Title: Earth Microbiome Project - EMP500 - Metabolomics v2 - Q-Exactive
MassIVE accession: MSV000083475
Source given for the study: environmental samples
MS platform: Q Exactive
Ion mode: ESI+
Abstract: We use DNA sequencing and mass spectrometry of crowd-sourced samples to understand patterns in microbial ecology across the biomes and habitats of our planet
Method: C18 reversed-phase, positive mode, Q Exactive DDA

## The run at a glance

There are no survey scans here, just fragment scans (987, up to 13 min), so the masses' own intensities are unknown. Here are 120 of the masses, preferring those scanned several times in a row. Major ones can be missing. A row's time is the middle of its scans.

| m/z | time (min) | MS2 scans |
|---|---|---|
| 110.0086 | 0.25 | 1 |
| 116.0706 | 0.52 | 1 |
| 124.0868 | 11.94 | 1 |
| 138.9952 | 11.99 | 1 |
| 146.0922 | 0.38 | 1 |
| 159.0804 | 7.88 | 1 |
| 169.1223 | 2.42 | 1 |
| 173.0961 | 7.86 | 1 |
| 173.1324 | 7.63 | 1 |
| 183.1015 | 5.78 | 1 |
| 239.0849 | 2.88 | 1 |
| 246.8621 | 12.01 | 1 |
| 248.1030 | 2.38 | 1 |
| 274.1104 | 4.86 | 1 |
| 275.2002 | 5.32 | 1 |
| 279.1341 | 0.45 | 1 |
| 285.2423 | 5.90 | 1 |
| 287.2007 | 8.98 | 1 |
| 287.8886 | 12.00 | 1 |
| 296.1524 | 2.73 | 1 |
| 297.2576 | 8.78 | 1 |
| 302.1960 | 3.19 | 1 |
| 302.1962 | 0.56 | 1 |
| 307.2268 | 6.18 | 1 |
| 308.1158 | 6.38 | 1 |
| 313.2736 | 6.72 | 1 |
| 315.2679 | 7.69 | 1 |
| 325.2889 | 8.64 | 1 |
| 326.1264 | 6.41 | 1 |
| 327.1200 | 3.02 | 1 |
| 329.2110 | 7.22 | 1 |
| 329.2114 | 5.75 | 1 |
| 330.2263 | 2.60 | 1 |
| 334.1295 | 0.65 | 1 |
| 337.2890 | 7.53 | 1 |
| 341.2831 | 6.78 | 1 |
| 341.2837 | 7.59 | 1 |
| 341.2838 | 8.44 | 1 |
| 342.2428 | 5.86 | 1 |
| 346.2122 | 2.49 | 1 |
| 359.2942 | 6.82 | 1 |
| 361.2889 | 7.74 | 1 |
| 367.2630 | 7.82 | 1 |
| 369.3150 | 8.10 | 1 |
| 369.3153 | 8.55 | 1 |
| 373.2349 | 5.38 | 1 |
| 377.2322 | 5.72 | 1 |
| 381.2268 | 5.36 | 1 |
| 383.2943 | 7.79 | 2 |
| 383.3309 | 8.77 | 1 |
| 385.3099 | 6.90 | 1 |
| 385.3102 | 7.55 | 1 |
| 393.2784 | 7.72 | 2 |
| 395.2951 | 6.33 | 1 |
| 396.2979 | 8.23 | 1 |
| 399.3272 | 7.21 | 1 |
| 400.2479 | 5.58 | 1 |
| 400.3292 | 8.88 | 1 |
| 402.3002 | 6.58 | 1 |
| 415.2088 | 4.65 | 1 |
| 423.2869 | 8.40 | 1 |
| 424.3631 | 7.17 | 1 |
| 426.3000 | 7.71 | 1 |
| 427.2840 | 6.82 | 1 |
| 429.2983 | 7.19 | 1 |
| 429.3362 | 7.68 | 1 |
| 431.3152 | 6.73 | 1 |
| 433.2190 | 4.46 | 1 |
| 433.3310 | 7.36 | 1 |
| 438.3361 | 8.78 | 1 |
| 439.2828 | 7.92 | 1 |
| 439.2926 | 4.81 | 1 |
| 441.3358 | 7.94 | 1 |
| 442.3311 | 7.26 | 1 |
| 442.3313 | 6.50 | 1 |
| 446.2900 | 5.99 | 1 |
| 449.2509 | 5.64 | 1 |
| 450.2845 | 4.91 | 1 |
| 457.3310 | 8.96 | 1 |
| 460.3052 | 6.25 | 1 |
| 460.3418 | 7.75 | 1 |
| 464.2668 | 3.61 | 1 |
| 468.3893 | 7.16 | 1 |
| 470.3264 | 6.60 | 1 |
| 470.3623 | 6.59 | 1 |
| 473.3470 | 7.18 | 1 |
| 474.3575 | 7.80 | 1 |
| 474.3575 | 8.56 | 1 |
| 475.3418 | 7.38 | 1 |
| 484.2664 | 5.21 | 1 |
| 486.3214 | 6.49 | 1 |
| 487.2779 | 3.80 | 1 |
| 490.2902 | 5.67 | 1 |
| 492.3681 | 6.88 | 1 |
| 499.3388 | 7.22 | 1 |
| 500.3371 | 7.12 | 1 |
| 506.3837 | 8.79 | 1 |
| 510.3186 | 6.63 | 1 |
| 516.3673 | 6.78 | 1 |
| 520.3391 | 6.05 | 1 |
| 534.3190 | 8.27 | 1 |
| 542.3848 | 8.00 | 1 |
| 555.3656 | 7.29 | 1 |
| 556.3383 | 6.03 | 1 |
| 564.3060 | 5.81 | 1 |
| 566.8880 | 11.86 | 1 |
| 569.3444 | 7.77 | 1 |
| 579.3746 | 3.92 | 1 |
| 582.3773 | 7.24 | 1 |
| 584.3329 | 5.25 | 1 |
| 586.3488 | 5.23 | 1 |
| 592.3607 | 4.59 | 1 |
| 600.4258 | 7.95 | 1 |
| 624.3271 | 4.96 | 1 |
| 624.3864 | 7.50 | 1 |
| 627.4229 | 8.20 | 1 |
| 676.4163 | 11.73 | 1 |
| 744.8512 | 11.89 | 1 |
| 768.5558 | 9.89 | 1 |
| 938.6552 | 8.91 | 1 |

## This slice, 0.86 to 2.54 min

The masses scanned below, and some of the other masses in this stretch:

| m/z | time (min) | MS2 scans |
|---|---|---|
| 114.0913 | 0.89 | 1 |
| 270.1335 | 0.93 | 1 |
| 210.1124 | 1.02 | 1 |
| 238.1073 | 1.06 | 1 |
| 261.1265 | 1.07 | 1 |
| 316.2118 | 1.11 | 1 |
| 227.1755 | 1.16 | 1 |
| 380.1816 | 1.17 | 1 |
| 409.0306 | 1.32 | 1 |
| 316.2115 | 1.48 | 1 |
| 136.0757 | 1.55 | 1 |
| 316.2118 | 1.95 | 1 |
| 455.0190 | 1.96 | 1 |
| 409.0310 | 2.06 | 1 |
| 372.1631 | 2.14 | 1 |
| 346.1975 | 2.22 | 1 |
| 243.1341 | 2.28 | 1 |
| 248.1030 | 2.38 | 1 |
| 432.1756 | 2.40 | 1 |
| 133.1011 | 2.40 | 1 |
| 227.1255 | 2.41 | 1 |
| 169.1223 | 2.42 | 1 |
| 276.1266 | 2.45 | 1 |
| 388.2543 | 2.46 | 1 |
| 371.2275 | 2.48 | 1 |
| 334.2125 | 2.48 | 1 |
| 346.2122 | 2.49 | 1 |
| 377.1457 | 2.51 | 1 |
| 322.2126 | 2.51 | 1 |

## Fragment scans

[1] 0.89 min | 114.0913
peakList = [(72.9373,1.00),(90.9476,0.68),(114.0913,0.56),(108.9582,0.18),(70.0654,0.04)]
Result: Ion formula probably C6H12NO+. Some main peaks are unassigned, so the spectrum may be mixed.

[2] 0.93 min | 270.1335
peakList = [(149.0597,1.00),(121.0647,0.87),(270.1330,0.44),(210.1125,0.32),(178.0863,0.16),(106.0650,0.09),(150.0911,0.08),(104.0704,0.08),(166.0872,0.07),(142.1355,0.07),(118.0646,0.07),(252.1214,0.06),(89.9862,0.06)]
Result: Likely formula C13H19NO5 ([M+H]+, ion C13H20NO5+). (p = 0.99). Likely class: Carboxylic acids and derivatives.
Ranked candidates for C13H19NO5 [M+H]+: COC(=O)C(NCC(O)C(O)CO)c1ccccc1 (in silico) 14%; O=C(O)C(Cc1ccccc1)NCC(O)C(O)CO 4%; not listed 82%
Peak assignments: 270.1330 C13H20NO5+ (precursor); 210.1125 C11H16NO3+ (C2H4O2 lost); 178.0863 C10H12NO2+ (C3H8O3 lost); 166.0872 C9H12NO2+; 150.0911 C9H12NO+; 149.0597 C9H9O2+; 121.0647 C8H9O+; 118.0646 C8H8N+; 106.0650 C7H8N+; 104.0704 C4H10NO2+

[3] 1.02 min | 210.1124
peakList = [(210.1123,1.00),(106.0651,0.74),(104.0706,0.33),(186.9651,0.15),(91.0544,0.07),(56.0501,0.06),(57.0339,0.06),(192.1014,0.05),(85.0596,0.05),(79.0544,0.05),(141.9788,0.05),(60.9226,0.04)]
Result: The ion is C11H16NO3+. (p = 1.00).
Peak assignments: 210.1123 C11H16NO3+ (precursor); 192.1014 C11H14NO2+ (H2O lost); 106.0651 C7H8N+; 104.0706 C4H10NO2+; 91.0544 C7H7+; 79.0544 C6H7+; 57.0339 C3H5O+; 56.0501 C3H6N+

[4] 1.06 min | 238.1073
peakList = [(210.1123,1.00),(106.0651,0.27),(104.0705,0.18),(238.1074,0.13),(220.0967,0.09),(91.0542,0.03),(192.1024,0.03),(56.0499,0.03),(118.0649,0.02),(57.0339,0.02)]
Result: Likely formula C12H15NO4 ([M+H]+, ion C12H16NO4+). (p = 0.83).
Peak assignments: 238.1074 C12H16NO4+ (precursor); 220.0967 C12H14NO3+ (H2O lost); 210.1123 C11H16NO3+ (CO lost); 106.0651 C7H8N+; 104.0705 C4H10NO2+

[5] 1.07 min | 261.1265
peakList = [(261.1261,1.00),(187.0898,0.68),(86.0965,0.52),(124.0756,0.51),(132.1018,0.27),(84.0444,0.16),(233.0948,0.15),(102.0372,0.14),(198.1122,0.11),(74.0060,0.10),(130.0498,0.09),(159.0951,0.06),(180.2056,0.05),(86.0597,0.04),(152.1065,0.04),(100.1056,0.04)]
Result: The ion is C11H21N2O3S+. (p = 0.95). Likely class: Carboxylic acids and derivatives.
Peak assignments: 261.1261 C11H21N2O3S+ (precursor); 233.0948 C9H17N2O3S+ (C2H4 lost); 198.1122 C10H16NO3+ (CH5NS lost); 187.0898 C8H15N2OS+ (C3H6O2 lost); 159.0951 C7H15N2S+; 152.1065 C9H14NO+; 132.1018 C6H14NO2+; 130.0498 C5H8NO3+; 124.0756 C7H10NO+; 102.0372 C4H8NS+; 86.0965 C5H12N+; 86.0597 C4H8NO+; 84.0444 C4H6NO+; 74.0060 C2H4NS+

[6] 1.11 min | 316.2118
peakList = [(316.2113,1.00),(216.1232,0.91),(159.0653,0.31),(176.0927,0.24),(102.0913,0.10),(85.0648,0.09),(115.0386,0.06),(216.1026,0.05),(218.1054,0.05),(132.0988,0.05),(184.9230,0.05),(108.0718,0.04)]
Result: Tentatively COC(=O)CCC(=O)OCCN1C(C)(C)CC(O)CC1(C)C (C16H29NO5, [M+H]+). (p = 0.64).
Ranked candidates for C16H29NO5 [M+H]+: COC(=O)CCC(=O)OCCN1C(C)(C)CC(O)CC1(C)C 64%; C=C(CC(=O)OC)OOCCN1C(C)(C)CC(O)CC1(C)C 6%; COC(=O)CCC(=O)OCCN1C(C)(C)CCC(O)C1(C)C 3%; not listed 27%
Peak assignments: 316.2113 C16H30NO5+ (precursor); 216.1232 C10H18NO4+; 159.0653 C7H11O4+; 115.0386 C5H7O3+; 102.0913 C5H12NO+; 85.0648 C5H9O+

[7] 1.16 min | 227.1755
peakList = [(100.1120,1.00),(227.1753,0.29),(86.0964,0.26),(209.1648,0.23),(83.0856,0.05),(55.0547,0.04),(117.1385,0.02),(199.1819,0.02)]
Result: The ion is C12H23N2O2+. (p = 1.00).
Peak assignments: 227.1753 C12H23N2O2+ (precursor); 209.1648 C12H21N2O+ (H2O lost); 100.1120 C6H14N+; 86.0964 C5H12N+; 83.0856 C6H11+

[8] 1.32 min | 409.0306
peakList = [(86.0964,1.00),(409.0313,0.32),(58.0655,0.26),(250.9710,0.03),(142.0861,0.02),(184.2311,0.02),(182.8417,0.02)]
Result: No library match. Formula candidates: C11H15N4O9P2+ 0.65; C20H13N2O4S2+ 0.13; C18H19BrClN2O2+ 0.11. The first would be C11H14N4O9P2 as [M+H]+. If C11H15N4O9P2+: assigned ions: 86.0964 C5H12N+, 58.0655 C3H8N+.

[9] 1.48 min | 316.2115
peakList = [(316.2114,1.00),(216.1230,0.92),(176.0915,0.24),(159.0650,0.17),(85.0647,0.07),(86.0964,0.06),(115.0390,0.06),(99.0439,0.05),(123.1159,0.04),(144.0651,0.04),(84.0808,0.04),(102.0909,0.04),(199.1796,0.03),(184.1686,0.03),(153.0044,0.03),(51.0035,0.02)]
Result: Tentatively COC(=O)CCC(=O)OCCN1C(C)(C)CC(O)CC1(C)C (C16H29NO5, [M+H]+). (p = 0.65).
Ranked candidates for C16H29NO5 [M+H]+: COC(=O)CCC(=O)OCCN1C(C)(C)CC(O)CC1(C)C 65%; C=C(CC(=O)OC)OOCCN1C(C)(C)CC(O)CC1(C)C 6%; COC(=O)CCC(=O)OCCN1C(C)(C)CCC(O)C1(C)C 3%; not listed 26%
Peak assignments: 316.2114 C16H30NO5+ (precursor); 216.1230 C10H18NO4+; 176.0915 C7H14NO4+; 159.0650 C7H11O4+; 144.0651 C6H10NO3+; 115.0390 C5H7O3+; 102.0909 C5H12NO+; 99.0439 C5H7O2+; 86.0964 C5H12N+; 85.0647 C5H9O+; 84.0808 C5H10N+

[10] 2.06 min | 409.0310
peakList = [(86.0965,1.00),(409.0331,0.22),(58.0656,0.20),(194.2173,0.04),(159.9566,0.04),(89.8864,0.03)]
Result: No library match. Formula candidates: C18H19BrClN2O2+ 0.17; C20H13N2O4S2+ 0.10; C13H15Cl2N4O7+ 0.09. Fragments with one fitting formula: 86.0965 C5H12N+. Commonly read as 86.0965 (leucine or isoleucine immonium), though other structures fit.

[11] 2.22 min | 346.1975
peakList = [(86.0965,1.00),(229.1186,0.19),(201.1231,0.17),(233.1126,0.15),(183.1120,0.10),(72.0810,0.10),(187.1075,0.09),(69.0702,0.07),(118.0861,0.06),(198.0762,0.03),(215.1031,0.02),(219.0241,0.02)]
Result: Likely formula C15H27N3O6 ([M+H]+, ion C15H28N3O6+). (p = 1.00). Likely class: Polypeptides.
Ranked candidates for C15H27N3O6 [M+H]+: Ile-Asp-Val, CCC(C)C(N)C(=O)NC(CC(=O)O)C(=O)NC(C(=O)O)C(C)C 48%; Leu-Asp-Val, CC(C)CC(N)C(=O)NC(CC(=O)O)C(=O)NC(C(=O)O)C(C)C 17%; not listed 35%
Peak assignments: 233.1126 C9H17N2O5+; 229.1186 C10H17N2O4+; 201.1231 C9H17N2O3+; 187.1075 C8H15N2O3+; 183.1120 C9H15N2O2+; 118.0861 C5H12NO2+; 86.0965 C5H12N+; 72.0810 C4H10N+; 69.0702 C5H9+

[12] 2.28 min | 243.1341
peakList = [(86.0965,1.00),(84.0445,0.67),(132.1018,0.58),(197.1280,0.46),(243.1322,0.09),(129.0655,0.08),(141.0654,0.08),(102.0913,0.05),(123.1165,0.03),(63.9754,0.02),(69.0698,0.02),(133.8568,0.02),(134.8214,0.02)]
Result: Likely formula C11H18N2O4 ([M+H]+, ion C11H19N2O4+). (p = 0.82). Likely class: Carboxylic acids and derivatives.
Ranked candidates for C11H18N2O4 [M+H]+: 3-(5-butan-2-yl-3,6-dioxopiperazin-2-yl)propanoic acid, CCC(C)C1NC(=O)C(CCC(=O)O)NC1=O 4%; PyroglutamylIsoleucine, CCC(C)C(NC(=O)C1CCC(=O)N1)C(=O)O 4%; Pyroglutamylleucine, CC(C)CC(NC(=O)C1CCC(=O)N1)C(=O)O 4%; not listed 88%
Peak assignments: 243.1322 C11H19N2O4+ (precursor); 197.1280 C10H17N2O2+ (CH2O2 lost); 141.0654 C6H9N2O2+; 132.1018 C6H14NO2+; 129.0655 C5H9N2O2+; 102.0913 C5H12NO+; 86.0965 C5H12N+; 84.0445 C4H6NO+

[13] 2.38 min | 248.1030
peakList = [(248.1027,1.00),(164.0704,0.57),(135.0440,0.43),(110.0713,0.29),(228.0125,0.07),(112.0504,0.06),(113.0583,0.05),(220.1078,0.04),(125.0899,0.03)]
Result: Likely formula C12H13N3O3 ([M+H]+, ion C12H14N3O3+). (p = 0.97).
Peak assignments: 248.1027 C12H14N3O3+ (precursor); 220.1078 C11H14N3O2+ (CO lost); 164.0704 C9H10NO2+ (C3H4N2O lost); 135.0440 C8H7O2+; 112.0504 C4H6N3O+; 110.0713 C5H8N3+

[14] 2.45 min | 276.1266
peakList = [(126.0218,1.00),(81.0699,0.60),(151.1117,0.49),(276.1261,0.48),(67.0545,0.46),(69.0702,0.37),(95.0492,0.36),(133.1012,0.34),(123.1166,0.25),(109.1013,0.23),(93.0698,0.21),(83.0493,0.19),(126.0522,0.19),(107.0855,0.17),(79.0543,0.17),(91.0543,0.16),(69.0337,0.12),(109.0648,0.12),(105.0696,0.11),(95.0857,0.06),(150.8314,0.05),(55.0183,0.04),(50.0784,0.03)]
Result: Tentatively the lipid FA 10:2 amide of taurine (C12H21NO4S, [M+H]+). (p = 0.57).
Peak assignments: 276.1261 C12H22NO4S+ (precursor); 151.1117 C10H15O+; 126.0218 C2H8NO3S+; 109.1013 C8H13+; 109.0648 C7H9O+; 107.0855 C8H11+; 105.0696 C8H9+; 95.0857 C7H11+; 95.0492 C6H7O+; 93.0698 C7H9+; 91.0543 C7H7+; 83.0493 C5H7O+; 81.0699 C6H9+; 79.0543 C6H7+; 69.0702 C5H9+; 69.0337 C4H5O+; 67.0545 C5H7+; 55.0183 C3H3O+

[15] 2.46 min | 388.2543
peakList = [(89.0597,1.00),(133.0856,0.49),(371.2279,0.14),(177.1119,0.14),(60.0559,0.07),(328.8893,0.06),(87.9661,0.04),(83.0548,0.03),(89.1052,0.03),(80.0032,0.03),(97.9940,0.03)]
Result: Likely Octaethylene glycol, OCCOCCOCCOCCOCCOCCOCCOCCO (C16H34O9, [M+NH4]+). (p = 0.88). Likely class: Organooxygen compounds.
Ranked candidates for C16H34O9 [M+NH4]+: Octaethylene glycol, OCCOCCOCCOCCOCCOCCOCCOCCO 88%; not listed 12%
Peak assignments: 371.2279 C16H35O9+ (NH3 lost); 177.1119 C8H17O4+ (*CCOCCOCCOCCO); 89.0597 C4H9O2+ (*CCOCCO)

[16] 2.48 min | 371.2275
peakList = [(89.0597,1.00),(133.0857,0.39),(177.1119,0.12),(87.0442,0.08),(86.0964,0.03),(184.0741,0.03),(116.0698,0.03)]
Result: Appears at about the same time as scan 15, and together they fit one molecule, C16H34O9, as [M+NH4]+ there and [M+H]+ here. C16H34O9, seen as [M+H]+; assigned to Octaethylene glycol, OCCOCCOCCOCCOCCOCCOCCOCCO. (p = 0.91). Likely class: Organooxygen compounds.
Ranked candidates for C16H34O9 [M+H]+: Octaethylene glycol, OCCOCCOCCOCCOCCOCCOCCOCCO 91%; not listed 9%
Peak assignments: 177.1119 C8H17O4+ (*CCOCCOCCOCCO); 89.0597 C4H9O2+ (*CCOCCO); 87.0442 C4H7O2+

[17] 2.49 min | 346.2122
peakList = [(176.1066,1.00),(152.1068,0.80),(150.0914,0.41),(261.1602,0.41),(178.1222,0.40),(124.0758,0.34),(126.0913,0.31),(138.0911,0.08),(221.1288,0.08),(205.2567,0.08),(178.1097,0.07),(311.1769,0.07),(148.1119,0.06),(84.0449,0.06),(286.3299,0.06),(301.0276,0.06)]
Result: Ion formula probably C19H28N3O3+. (p = 0.60).
Peak assignments: 261.1602 C15H21N2O2+ (C4H7NO lost); 221.1288 C12H17N2O2+; 178.1222 C11H16NO+; 176.1066 C11H14NO+; 152.1068 C9H14NO+; 150.0914 C9H12NO+; 148.1119 C10H14N+; 138.0911 C8H12NO+; 126.0913 C7H12NO+; 124.0758 C7H10NO+; 84.0449 C4H6NO+

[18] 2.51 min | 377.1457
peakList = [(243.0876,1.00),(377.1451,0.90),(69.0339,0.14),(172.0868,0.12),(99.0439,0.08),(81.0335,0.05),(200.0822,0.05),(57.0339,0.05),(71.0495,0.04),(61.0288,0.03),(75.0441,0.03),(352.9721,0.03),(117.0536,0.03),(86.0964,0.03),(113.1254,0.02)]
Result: Putatively Riboflavin (C17H20N4O6, [M+H]+): Cc1cc2nc3c(=O)[nH]c(=O)nc-3n(CC(O)C(O)C(O)CO)c2cc1C. Belongs to Organoheterocyclic compounds > Pteridines and derivatives.
Peak assignments: 377.1451 C17H21N4O6+ (precursor); 243.0876 C12H11N4O2+ (*n1c2nc(=O)[nH]c(=O)c-2nc2cc(C)c(C)cc21); 200.0822 C11H10N3O+; 172.0868 C10H10N3+; 99.0439 C5H7O2+; 81.0335 C5H5O+; 75.0441 C3H7O2+; 71.0495 C4H7O+; 69.0339 C4H5O+; 61.0288 C2H5O2+; 57.0339 C3H5O+

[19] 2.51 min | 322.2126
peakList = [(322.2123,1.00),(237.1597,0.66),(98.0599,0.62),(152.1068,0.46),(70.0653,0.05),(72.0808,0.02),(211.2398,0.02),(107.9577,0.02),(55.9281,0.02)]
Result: Likely formula C17H27N3O3 ([M+H]+, ion C17H28N3O3+). (p = 0.73).
Peak assignments: 322.2123 C17H28N3O3+ (precursor); 237.1597 C13H21N2O2+ (C4H7NO lost); 152.1068 C9H14NO+; 98.0599 C5H8NO+; 70.0653 C4H8N+

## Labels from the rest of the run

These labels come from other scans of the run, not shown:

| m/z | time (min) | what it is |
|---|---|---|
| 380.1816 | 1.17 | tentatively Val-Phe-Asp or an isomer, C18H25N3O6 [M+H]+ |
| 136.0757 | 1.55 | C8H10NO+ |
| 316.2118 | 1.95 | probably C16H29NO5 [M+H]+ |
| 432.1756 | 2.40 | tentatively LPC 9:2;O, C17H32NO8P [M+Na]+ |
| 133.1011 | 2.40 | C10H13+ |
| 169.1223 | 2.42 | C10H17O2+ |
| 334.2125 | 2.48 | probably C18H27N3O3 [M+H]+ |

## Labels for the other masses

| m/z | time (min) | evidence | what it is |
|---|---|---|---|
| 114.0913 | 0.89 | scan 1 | tentatively C6H12NO+ (the spectrum may be mixed) |
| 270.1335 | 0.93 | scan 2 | probably C13H19NO5 [M+H]+ |
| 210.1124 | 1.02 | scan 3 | C11H16NO3+ |
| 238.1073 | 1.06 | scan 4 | probably C12H15NO4 [M+H]+ |
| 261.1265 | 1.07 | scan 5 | C11H21N2O3S+ |
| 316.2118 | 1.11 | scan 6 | tentatively COC(=O)CCC(=O)OCCN1C(C)(C)CC(O)CC1(C)C, C16H29NO5 [M+H]+, usually a lab contaminant |
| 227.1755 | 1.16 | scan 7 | C12H23N2O2+ |
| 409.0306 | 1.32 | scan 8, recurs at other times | unknown (perhaps background, or a peak's tail) |
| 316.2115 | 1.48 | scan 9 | tentatively COC(=O)CCC(=O)OCCN1C(C)(C)CC(O)CC1(C)C, C16H29NO5 [M+H]+, usually a lab contaminant |
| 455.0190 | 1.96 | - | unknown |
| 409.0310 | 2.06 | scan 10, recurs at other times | unknown (perhaps background, or a peak's tail) |
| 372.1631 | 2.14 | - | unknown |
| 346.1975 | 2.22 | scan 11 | probably C15H27N3O6 [M+H]+ |
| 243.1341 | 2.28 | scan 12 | probably C11H18N2O4 [M+H]+ |
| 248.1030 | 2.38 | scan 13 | probably C12H13N3O3 [M+H]+ |
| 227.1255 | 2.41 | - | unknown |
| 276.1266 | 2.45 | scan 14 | tentatively FA 10:2 amide of taurine, C12H21NO4S [M+H]+ |
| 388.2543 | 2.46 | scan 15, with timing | probably [M+NH4]+ of the molecule that gives 371.2275 (Octaethylene glycol), usually a lab contaminant |
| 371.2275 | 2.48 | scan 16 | Octaethylene glycol, C16H34O9 [M+H]+, usually a lab contaminant |
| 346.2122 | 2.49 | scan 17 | tentatively C19H28N3O3+ |
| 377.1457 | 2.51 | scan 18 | putatively Riboflavin, C17H20N4O6 [M+H]+ |
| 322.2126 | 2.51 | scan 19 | probably C17H27N3O3 [M+H]+ |

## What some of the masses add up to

- At 2.48 min, 2 masses probably come from one molecule, Octaethylene glycol (C16H34O9), usually a lab contaminant: 371.2275 [M+H]+ and 388.2543 [M+NH4]+.